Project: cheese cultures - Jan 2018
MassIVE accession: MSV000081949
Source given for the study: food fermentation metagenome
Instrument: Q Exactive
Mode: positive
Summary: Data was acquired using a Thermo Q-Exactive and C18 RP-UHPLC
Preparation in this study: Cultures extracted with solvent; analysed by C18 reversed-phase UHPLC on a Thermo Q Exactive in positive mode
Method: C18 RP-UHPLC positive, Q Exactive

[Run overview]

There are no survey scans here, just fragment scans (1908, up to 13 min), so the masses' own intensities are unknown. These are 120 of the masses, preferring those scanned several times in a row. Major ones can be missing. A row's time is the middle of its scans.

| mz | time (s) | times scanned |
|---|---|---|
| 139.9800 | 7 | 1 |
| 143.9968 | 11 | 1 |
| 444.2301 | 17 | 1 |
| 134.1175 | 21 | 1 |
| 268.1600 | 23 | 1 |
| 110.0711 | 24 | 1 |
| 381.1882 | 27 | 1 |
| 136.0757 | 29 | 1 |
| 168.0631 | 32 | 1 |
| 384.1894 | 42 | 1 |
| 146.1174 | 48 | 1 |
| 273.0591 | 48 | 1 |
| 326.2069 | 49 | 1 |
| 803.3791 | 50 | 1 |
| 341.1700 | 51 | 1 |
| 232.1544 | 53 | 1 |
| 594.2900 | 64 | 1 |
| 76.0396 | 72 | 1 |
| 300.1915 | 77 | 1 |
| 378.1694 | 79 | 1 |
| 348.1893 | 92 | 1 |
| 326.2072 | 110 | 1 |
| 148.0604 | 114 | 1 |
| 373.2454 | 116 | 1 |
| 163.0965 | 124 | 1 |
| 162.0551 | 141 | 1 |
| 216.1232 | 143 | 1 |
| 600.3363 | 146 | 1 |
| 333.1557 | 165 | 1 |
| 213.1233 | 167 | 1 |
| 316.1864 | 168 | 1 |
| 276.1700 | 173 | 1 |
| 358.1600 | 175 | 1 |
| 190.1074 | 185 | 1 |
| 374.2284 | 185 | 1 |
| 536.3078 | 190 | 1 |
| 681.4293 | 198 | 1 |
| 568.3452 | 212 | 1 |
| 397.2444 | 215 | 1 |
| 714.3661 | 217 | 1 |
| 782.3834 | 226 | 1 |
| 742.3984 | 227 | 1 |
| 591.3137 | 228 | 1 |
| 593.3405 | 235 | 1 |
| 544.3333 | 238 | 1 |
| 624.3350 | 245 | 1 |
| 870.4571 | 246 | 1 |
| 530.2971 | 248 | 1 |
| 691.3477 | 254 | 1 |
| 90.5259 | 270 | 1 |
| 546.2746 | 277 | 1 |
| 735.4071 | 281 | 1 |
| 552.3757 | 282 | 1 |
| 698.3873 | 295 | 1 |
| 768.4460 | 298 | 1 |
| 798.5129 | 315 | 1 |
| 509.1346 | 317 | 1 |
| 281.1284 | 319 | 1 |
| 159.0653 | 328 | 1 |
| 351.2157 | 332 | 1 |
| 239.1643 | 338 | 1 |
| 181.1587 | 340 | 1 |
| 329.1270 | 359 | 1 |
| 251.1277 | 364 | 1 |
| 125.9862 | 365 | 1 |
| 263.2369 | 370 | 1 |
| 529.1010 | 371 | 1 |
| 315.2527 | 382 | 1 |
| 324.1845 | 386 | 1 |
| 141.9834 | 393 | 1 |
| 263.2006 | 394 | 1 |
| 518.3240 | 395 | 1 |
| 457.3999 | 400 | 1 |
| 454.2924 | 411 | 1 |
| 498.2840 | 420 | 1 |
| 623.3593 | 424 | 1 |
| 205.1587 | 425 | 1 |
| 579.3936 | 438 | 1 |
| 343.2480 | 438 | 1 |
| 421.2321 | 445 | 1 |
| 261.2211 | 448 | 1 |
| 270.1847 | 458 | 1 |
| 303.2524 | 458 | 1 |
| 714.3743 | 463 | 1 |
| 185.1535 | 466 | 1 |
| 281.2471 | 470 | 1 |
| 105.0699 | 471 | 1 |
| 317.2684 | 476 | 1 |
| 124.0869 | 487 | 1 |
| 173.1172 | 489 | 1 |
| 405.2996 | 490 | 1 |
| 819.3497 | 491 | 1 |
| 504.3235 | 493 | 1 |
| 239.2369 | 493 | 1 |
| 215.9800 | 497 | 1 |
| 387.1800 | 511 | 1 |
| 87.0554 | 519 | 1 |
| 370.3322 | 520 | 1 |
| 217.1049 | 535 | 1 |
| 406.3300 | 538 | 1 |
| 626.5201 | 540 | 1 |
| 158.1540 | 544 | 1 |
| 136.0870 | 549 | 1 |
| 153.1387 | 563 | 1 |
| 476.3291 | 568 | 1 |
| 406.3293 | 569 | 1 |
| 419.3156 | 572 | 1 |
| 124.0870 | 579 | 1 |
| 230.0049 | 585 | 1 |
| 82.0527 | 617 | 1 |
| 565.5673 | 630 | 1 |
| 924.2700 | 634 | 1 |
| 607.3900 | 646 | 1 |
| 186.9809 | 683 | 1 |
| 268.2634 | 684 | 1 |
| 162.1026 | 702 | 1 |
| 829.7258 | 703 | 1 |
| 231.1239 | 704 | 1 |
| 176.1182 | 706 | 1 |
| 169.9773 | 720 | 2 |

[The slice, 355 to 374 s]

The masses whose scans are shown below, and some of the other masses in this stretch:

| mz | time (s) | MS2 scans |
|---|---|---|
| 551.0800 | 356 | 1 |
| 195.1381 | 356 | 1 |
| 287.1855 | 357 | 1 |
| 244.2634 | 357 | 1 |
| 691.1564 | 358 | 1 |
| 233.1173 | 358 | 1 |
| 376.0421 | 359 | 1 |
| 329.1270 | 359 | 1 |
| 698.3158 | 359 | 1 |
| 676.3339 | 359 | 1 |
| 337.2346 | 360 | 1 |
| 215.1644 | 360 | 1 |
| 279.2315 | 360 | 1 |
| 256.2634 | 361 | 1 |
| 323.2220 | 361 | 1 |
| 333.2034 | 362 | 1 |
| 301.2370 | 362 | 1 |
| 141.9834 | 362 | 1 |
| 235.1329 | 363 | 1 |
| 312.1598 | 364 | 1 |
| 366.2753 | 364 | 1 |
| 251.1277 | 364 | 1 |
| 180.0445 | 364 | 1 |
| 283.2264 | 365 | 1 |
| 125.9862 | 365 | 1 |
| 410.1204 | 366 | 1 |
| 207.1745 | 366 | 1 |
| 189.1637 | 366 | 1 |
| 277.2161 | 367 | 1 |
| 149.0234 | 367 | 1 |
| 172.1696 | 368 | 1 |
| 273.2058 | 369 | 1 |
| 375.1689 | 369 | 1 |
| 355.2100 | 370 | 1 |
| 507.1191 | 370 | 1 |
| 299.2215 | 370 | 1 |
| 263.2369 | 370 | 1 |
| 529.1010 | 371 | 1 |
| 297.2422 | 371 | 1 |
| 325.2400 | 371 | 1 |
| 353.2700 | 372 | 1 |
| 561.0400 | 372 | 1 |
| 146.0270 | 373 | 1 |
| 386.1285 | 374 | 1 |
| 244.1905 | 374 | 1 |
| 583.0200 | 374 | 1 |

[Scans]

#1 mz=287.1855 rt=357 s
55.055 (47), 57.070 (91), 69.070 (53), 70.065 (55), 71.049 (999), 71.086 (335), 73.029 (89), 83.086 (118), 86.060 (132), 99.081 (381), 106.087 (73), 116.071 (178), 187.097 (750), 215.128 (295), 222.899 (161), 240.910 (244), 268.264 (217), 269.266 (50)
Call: Low-mass fragments fit 106.087 C4H12NO2+, 99.081 C6H11O+, 86.060 C4H8NO+, 83.086 C6H11+, 73.029 C3H5O2+, 71.086 C5H11+, 71.049 C4H7O+, 70.065 C4H8N+, 69.070 C5H9+, 57.070 C4H9+.

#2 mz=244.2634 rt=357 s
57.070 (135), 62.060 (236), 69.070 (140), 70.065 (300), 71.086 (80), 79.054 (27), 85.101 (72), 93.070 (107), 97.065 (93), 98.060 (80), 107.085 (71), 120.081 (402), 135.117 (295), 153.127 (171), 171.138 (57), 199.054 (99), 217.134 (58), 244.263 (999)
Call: Ion C15H34NO+, likely [M+H]+ of C15H33NO; structure open.

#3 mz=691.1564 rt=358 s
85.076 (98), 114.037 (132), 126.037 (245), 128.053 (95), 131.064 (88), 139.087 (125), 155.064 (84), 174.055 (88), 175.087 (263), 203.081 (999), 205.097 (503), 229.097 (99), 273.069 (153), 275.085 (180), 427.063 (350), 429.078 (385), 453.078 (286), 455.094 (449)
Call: Low-mass fragments fit 139.087 C7H11N2O+, 85.076 C4H9N2+.

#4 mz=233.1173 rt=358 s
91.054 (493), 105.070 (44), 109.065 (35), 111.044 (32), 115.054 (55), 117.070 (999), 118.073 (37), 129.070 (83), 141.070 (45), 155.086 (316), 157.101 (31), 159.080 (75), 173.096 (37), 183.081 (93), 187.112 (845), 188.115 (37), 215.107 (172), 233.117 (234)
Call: [M+H]+ of Dihydrokavain (C14H16O3); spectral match. COC1=CC(=O)OC(CCc2ccccc2)C1 Isomers are not excluded. (Phenylpropanoids and polyketides > Kavalactones).
Assigned peaks: 233.117 C14H17O3+ precursor; 215.107 C14H15O2+ (loss of H2O); 187.112 C13H15O+ (loss of CH2O2); 183.081 C13H11O+; 173.096 C12H13O+ (loss of C2H4O2); 159.080 C11H11O+ (loss of C3H6O2); 157.101 C12H13+ (loss of C2H4O3); 155.086 C12H11+ (loss of C2H6O3); 141.070 C11H9+ (loss of C3H8O3); 129.070 C10H9+ (loss of C4H8O3); 117.070 C9H9+ (loss of C5H8O3); 115.054 C9H7+ (loss of C5H10O3); 111.044 C6H7O2+ (loss of C8H10O); 109.065 C7H9O+ (loss of C7H8O2); 105.070 C8H9+ (loss of C6H8O3); 91.054 C7H7+ benzyl/tropylium

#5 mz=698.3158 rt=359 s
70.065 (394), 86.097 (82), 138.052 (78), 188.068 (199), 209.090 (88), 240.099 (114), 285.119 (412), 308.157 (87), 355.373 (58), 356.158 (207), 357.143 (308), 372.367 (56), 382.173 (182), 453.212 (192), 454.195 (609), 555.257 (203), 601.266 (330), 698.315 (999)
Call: Low-mass fragments fit 86.097 C5H12N+, 70.065 C4H8N+. Often a marker: 70.065 (proline immonium); isomers are possible.

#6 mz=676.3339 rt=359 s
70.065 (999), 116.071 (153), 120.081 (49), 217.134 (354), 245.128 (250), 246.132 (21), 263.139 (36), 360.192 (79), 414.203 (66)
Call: Low-mass fragments fit 116.071 C5H10NO2+, 70.065 C4H8N+. Often a marker: 70.065 (proline immonium); isomers are possible.

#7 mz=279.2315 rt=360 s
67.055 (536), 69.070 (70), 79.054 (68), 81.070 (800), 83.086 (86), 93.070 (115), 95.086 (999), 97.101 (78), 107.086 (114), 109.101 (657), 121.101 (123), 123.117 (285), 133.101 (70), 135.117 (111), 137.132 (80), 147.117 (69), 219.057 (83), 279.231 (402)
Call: Composition C18H31O2+; not identified further. (p = 1.00). Class: Fatty Acyls.
Assigned peaks: 279.231 C18H31O2+ precursor; 147.117 C11H15+ (loss of C7H16O2); 137.132 C10H17+ (loss of C8H14O2); 135.117 C10H15+ (loss of C8H16O2); 133.101 C10H13+ (loss of C8H18O2); 123.117 C9H15+ (loss of C9H16O2); 121.101 C9H13+ (loss of C9H18O2); 109.101 C8H13+ (loss of C10H18O2); 107.086 C8H11+ (loss of C10H20O2); 97.101 C7H13+ (loss of C11H18O2); 95.086 C7H11+ (loss of C11H20O2); 93.070 C7H9+ (loss of C11H22O2); 83.086 C6H11+ (loss of C12H20O2); 81.070 C6H9+ (loss of C12H22O2); 79.054 C6H7+; 69.070 C5H9+; 67.055 C5H7+

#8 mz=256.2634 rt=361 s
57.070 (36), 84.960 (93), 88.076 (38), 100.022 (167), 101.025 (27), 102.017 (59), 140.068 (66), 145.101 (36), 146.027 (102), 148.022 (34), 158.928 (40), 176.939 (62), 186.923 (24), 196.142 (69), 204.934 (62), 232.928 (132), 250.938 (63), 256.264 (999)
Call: Best ion formula, uncertain: C16H34NO+.

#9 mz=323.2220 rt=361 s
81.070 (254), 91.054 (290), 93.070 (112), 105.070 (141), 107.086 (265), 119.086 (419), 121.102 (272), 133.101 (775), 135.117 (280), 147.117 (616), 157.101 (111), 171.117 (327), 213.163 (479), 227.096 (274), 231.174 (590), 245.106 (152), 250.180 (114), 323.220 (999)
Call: Composition C19H31O4+; not identified further. (p = 1.00).
Assigned peaks: 323.220 C19H31O4+ precursor; 231.174 C16H23O+ (loss of C3H8O3); 213.163 C16H21+; 171.117 C13H15+; 157.101 C12H13+; 147.117 C11H15+ (loss of C8H16O4); 135.117 C10H15+ (loss of C9H16O4); 133.101 C10H13+ (loss of C9H18O4); 121.102 C9H13+; 119.086 C9H11+; 107.086 C8H11+; 105.070 C8H9+; 93.070 C7H9+; 91.054 C7H7+; 81.070 C6H9+

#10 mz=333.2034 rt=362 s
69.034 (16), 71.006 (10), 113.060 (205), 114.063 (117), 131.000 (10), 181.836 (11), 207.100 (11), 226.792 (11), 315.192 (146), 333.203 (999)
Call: Ion C18H30NaO4+, likely [M+Na]+ of C18H30O4; structure open. (p = 0.87).
Assigned peaks: 333.203 C18H30NaO4+ precursor; 315.192 C18H28NaO3+ (loss of H2O); 207.100 C10H16NaO3+ (loss of C8H14O); 113.060 C6H9O2+; 69.034 C4H5O+

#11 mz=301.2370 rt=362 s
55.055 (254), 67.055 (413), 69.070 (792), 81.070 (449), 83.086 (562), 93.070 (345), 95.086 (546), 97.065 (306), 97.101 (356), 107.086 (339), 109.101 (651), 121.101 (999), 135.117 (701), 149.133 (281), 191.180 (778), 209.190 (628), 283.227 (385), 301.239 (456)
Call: A weak lead: MG 14:1, C17H32O4, [M+H]+. (p = 0.66).
Assigned peaks: 301.239 C17H33O4+ precursor; 283.227 C17H31O3+ (loss of H2O); 209.190 C14H25O+ (loss of C3H8O3); 191.180 C14H23+; 149.133 C11H17+; 135.117 C10H15+; 121.101 C9H13+; 109.101 C8H13+ (loss of C9H20O4); 107.086 C8H11+; 97.101 C7H13+; 97.065 C6H9O+; 95.086 C7H11+; 93.070 C7H9+; 83.086 C6H11+; 81.070 C6H9+; 69.070 C5H9+; 67.055 C5H7+; 55.055 C4H7+

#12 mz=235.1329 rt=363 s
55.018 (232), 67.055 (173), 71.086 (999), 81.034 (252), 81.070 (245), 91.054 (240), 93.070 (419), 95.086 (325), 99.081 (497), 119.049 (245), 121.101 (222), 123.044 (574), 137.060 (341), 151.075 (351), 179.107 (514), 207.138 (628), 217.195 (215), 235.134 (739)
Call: Composition C14H19O3+; not identified further. (p = 0.99).
Assigned peaks: 235.134 C14H19O3+ precursor; 207.138 C13H19O2+ (loss of CO); 179.107 C11H15O2+ (loss of C3H4O); 151.075 C9H11O2+ (loss of C5H8O); 137.060 C8H9O2+ (loss of C6H10O); 123.044 C7H7O2+ (loss of C7H12O); 121.101 C9H13+ (loss of C5H6O3); 119.049 C8H7O+ (loss of C6H12O2); 99.081 C6H11O+ (loss of C8H8O2); 95.086 C7H11+ (loss of C7H8O3); 93.070 C7H9+ (loss of C7H10O3); 91.054 C7H7+ (loss of C7H12O3); 81.070 C6H9+ (loss of C8H10O3); 81.034 C5H5O+ (loss of C9H14O2); 71.086 C5H11+ (loss of C9H8O3); 67.055 C5H7+ (loss of C9H12O3); 55.018 C3H3O+ (loss of C11H16O2)

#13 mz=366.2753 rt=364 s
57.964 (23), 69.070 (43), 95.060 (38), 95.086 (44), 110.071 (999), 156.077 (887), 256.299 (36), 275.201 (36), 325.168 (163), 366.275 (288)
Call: Ion C20H36N3O3+, likely [M+H]+ of C20H35N3O3; structure open. (p = 0.98). Class: Carboxylic acids and derivatives.
Assigned peaks: 366.275 C20H36N3O3+ precursor; 156.077 C6H10N3O2+; 110.071 C5H8N3+; 95.086 C7H11+; 69.070 C5H9+
Chance of each structure for C20H35N3O3 [M+H]+: 0.14 C14:0 N-Acyl Histidine, CCCCCCCCCCCCCC(=O)NC(Cc1cnc[nH]1)C(=O)O; 0.86 other

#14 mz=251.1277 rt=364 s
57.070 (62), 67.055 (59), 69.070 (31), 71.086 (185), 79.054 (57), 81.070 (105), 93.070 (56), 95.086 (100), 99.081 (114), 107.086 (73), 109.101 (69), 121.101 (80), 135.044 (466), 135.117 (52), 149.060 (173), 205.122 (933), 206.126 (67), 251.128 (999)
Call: Ion C14H19O4+, likely [M+H]+ of C14H18O4; structure open. (p = 0.87).
Assigned peaks: 251.128 C14H19O4+ precursor; 205.122 C13H17O2+ (loss of CH2O2); 149.060 C9H9O2+ (loss of C5H10O2); 135.117 C10H15+ (loss of C4H4O4); 135.044 C8H7O2+ (loss of C6H12O2); 121.101 C9H13+ (loss of C5H6O4); 109.101 C8H13+ (loss of C6H6O4); 107.086 C8H11+ (loss of C6H8O4); 99.081 C6H11O+ (loss of C8H8O3); 95.086 C7H11+ (loss of C7H8O4); 93.070 C7H9+ (loss of C7H10O4); 81.070 C6H9+ (loss of C8H10O4); 79.054 C6H7+ (loss of C8H12O4); 71.086 C5H11+ (loss of C9H8O4); 67.055 C5H7+ (loss of C9H12O4); 57.070 C4H9+ (loss of C10H10O4)

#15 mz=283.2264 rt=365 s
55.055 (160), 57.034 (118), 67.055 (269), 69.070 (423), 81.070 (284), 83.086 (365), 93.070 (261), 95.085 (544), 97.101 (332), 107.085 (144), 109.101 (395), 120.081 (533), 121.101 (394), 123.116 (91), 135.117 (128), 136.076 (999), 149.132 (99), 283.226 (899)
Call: Elutes with scan 11, and the two masses fit one molecule, C17H32O4, as [M+H]+ there and [M+H-H2O]+ here. Going by this scan only: Low-mass fragments fit 135.117 C10H15+, 123.116 C9H15+, 121.101 C9H13+, 109.101 C8H13+, 107.085 C8H11+, 97.101 C7H13+, 95.085 C7H11+, 93.070 C7H9+, 83.086 C6H11+, 81.070 C6H9+, 69.070 C5H9+, 67.055 C5H7+, 57.034 C3H5O+, 55.055 C4H7+.

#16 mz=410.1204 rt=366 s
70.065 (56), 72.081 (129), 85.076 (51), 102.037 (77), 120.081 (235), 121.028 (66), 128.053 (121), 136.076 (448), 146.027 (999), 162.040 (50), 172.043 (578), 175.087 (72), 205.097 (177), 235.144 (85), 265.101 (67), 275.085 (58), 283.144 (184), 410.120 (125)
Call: Ion C18H24N3O4S2+, likely [M+H]+ of C18H23N3O4S2; structure open. (p = 0.92). Class: Carboxylic acids and derivatives.
Assigned peaks: 410.120 C18H24N3O4S2+ precursor; 283.144 C17H19N2O2+ (loss of CH5NO2S2); 275.085 C14H15N2O2S+ (loss of C4H9NO2S); 265.101 C13H17N2O2S+ (loss of C5H7NO2S); 235.144 C13H19N2O2+ (loss of C5H5NO2S2); 205.097 C11H13N2O2+; 175.087 C10H11N2O+; 172.043 C7H10NO2S+; 162.040 C6H12NS2+; 146.027 C5H8NO2S+; 136.076 C8H10NO+; 128.053 C6H10NS+; 121.028 C7H5O2+; 120.081 C8H10N+; 102.037 C4H8NS+; 85.076 C4H9N2+; 72.081 C4H10N+; 70.065 C4H8N+

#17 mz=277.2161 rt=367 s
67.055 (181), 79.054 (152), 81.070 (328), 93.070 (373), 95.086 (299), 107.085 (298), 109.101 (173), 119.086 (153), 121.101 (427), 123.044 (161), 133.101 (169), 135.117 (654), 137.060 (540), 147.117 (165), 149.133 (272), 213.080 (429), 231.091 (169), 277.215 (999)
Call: Composition C18H29O2+; not identified further. (p = 1.00).
Assigned peaks: 277.215 C18H29O2+ precursor; 149.133 C11H17+ (loss of C7H12O2); 147.117 C11H15+ (loss of C7H14O2); 137.060 C8H9O2+ (loss of C10H20); 135.117 C10H15+ (loss of C8H14O2); 133.101 C10H13+ (loss of C8H16O2); 123.044 C7H7O2+ (loss of C11H22); 121.101 C9H13+ (loss of C9H16O2); 119.086 C9H11+ (loss of C9H18O2); 109.101 C8H13+ (loss of C10H16O2); 107.085 C8H11+ (loss of C10H18O2); 95.086 C7H11+ (loss of C11H18O2); 93.070 C7H9+ (loss of C11H20O2); 81.070 C6H9+ (loss of C12H20O2); 79.054 C6H7+ (loss of C12H22O2); 67.055 C5H7+

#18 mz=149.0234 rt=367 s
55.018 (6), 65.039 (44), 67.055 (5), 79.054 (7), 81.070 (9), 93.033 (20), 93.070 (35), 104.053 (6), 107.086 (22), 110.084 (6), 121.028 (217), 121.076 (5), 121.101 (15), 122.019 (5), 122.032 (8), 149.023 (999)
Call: Composition C8H5O3+; not identified further. (p = 1.00).
Assigned peaks: 149.023 C8H5O3+ precursor; 121.028 C7H5O2+ (loss of CO); 93.033 C6H5O+ (loss of C2O2); 65.039 C5H5+ (loss of C3O3)

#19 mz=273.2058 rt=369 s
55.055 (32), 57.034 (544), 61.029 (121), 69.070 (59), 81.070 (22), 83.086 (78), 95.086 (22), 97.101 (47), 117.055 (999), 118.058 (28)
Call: Ion C15H29O4+, likely [M+H]+ of C15H28O4; structure open. (p = 0.94).
Assigned peaks: 117.055 C5H9O3+ (loss of C10H20O); 97.101 C7H13+ (loss of C8H16O4); 83.086 C6H11+ (loss of C9H18O4); 69.070 C5H9+; 61.029 C2H5O2+; 57.034 C3H5O+
Chance of each structure for C15H28O4 [M+H]+: 0.43 (2-nonyl-1,3-dioxolan-4-yl)methyl acetate, CCCCCCCCCC1OCC(COC(C)=O)O1; 0.57 other

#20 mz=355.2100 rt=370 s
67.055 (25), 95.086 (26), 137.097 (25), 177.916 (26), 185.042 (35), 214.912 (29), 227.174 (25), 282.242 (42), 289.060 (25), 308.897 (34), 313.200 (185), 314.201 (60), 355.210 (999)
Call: Neutral losses: C2H2O to 313.200. Low-mass fragments fit 137.097 C9H13O+, 95.086 C7H11+, 67.055 C5H7+.

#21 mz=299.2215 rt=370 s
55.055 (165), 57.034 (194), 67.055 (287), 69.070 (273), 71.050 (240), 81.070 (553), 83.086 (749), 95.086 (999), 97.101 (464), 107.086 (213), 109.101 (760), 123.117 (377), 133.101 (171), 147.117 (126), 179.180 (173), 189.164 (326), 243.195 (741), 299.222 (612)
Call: Ion C17H31O4+, likely [M+H]+ of C17H30O4; structure open. (p = 0.80).
Assigned peaks: 299.222 C17H31O4+ precursor; 243.195 C14H27O3+ (loss of C3H4O); 189.164 C14H21+; 179.180 C13H23+ (loss of C4H8O4); 147.117 C11H15+; 133.101 C10H13+; 123.117 C9H15+ (loss of C8H16O4); 109.101 C8H13+ (loss of C9H18O4); 107.086 C8H11+ (loss of C9H20O4); 97.101 C7H13+; 95.086 C7H11+; 83.086 C6H11+; 81.070 C6H9+; 71.050 C4H7O+; 69.070 C5H9+; 67.055 C5H7+; 57.034 C3H5O+; 55.055 C4H7+

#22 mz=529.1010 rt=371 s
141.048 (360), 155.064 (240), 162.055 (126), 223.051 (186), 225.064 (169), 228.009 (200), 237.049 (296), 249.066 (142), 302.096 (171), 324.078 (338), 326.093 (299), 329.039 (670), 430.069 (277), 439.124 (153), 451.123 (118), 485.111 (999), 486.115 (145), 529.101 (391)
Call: Ion C22H26N4NaO4S3+, likely [M+Na]+ of C22H26N4O4S3; structure open. (p = 0.91).
Assigned peaks: 529.101 C22H26N4NaO4S3+ precursor; 485.111 C21H26N4NaO2S3+ (loss of CO2); 451.123 C21H24N4NaO2S2+ (loss of CH2O2S); 439.124 C20H24N4NaO2S2+ (loss of C2H2O2S); 430.069 C18H21N3NaO2S3+ (loss of C4H5NO2); 326.093 C15H17N3NaO2S+; 324.078 C15H15N3NaO2S+; 228.009 C10H7NNaO2S+; 162.055 C9H8NO2+; 155.064 C7H11N2S+; 141.048 C6H9N2S+

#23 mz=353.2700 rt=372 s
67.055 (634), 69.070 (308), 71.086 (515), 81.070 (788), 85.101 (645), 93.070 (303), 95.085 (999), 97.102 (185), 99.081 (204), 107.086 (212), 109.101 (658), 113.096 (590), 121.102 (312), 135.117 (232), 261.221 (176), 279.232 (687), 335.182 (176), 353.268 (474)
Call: Best ion formula, uncertain: C21H37O4+. This scan alone may not settle the call. (p = 0.89).
Assigned peaks: 353.268 C21H37O4+ precursor; 279.232 C18H31O2+ (loss of C3H6O2); 261.221 C18H29O+ (loss of C3H8O3); 135.117 C10H15+; 121.102 C9H13+; 113.096 C7H13O+; 109.101 C8H13+; 107.086 C8H11+; 99.081 C6H11O+; 97.102 C7H13+; 95.085 C7H11+; 93.070 C7H9+; 85.101 C6H13+; 81.070 C6H9+; 71.086 C5H11+; 69.070 C5H9+; 67.055 C5H7+

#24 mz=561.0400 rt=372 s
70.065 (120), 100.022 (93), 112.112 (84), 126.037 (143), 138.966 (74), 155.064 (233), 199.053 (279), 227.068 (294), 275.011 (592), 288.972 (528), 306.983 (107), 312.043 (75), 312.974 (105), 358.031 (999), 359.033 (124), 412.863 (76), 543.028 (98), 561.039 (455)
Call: Low-mass fragments fit 112.112 C7H14N+, 70.065 C4H8N+. Candidate ion formulas, none certain: C21H22ClN2O10S2+, score 0.18.

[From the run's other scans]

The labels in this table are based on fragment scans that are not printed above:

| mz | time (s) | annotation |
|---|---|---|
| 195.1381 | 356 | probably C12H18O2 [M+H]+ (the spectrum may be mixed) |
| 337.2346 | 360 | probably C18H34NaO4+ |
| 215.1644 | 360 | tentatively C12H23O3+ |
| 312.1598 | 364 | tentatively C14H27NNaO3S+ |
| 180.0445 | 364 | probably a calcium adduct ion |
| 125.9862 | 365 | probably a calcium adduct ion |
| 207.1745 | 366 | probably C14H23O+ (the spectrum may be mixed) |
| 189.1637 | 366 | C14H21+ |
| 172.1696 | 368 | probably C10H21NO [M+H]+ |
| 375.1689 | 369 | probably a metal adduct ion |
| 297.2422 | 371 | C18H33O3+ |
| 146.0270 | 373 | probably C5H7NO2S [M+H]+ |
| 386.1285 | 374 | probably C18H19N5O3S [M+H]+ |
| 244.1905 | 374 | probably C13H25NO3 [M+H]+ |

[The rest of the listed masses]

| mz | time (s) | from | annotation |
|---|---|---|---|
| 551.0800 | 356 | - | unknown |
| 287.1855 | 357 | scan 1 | unknown |
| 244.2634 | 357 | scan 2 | probably C15H33NO [M+H]+ |
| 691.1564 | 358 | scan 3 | unknown |
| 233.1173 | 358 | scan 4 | putatively Dihydrokavain, C14H16O3 [M+H]+ |
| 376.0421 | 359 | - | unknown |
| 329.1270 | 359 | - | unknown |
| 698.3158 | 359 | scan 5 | unknown |
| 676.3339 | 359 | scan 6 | unknown |
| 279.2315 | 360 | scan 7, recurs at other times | C18H31O2+ (perhaps background, or a peak's tail) |
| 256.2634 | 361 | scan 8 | tentatively C16H34NO+ |
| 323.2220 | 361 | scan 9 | C19H31O4+ |
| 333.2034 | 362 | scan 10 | probably C18H30O4 [M+Na]+ |
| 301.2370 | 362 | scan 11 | tentatively MG 14:1, C17H32O4 [M+H]+ |
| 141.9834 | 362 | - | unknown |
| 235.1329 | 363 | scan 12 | C14H19O3+ |
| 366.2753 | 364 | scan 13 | probably C20H35N3O3 [M+H]+ |
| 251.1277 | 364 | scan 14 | probably C14H18O4 [M+H]+ |
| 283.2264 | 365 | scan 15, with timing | probably [M+H-H2O]+ of the molecule that gives 301.2370 (tentatively MG 14:1) |
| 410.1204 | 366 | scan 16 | probably C18H23N3O4S2 [M+H]+ |
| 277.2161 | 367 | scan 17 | C18H29O2+ |
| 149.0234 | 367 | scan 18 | C8H5O3+ |
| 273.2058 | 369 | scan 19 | probably C15H28O4 [M+H]+ |
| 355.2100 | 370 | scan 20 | unknown |
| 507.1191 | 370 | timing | probably [M+H]+ of the molecule that gives 529.1010 (C22H26N4O4S3) |
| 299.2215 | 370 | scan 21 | probably C17H30O4 [M+H]+ |
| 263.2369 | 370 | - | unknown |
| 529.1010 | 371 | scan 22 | probably C22H26N4O4S3 [M+Na]+ |
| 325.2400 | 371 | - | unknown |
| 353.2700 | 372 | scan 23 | tentatively C21H37O4+ |
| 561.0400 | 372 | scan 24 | unknown |
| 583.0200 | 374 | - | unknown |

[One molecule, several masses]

- At 362 s, 2 masses probably come from one molecule, tentatively MG 14:1 (C17H32O4): 301.2370 [M+H]+ and 283.2264 [M+H-H2O]+.
- At 371 s, 2 masses probably come from one molecule, C22H26N4O4S3: 529.1010 [M+Na]+ and 507.1191 [M+H]+.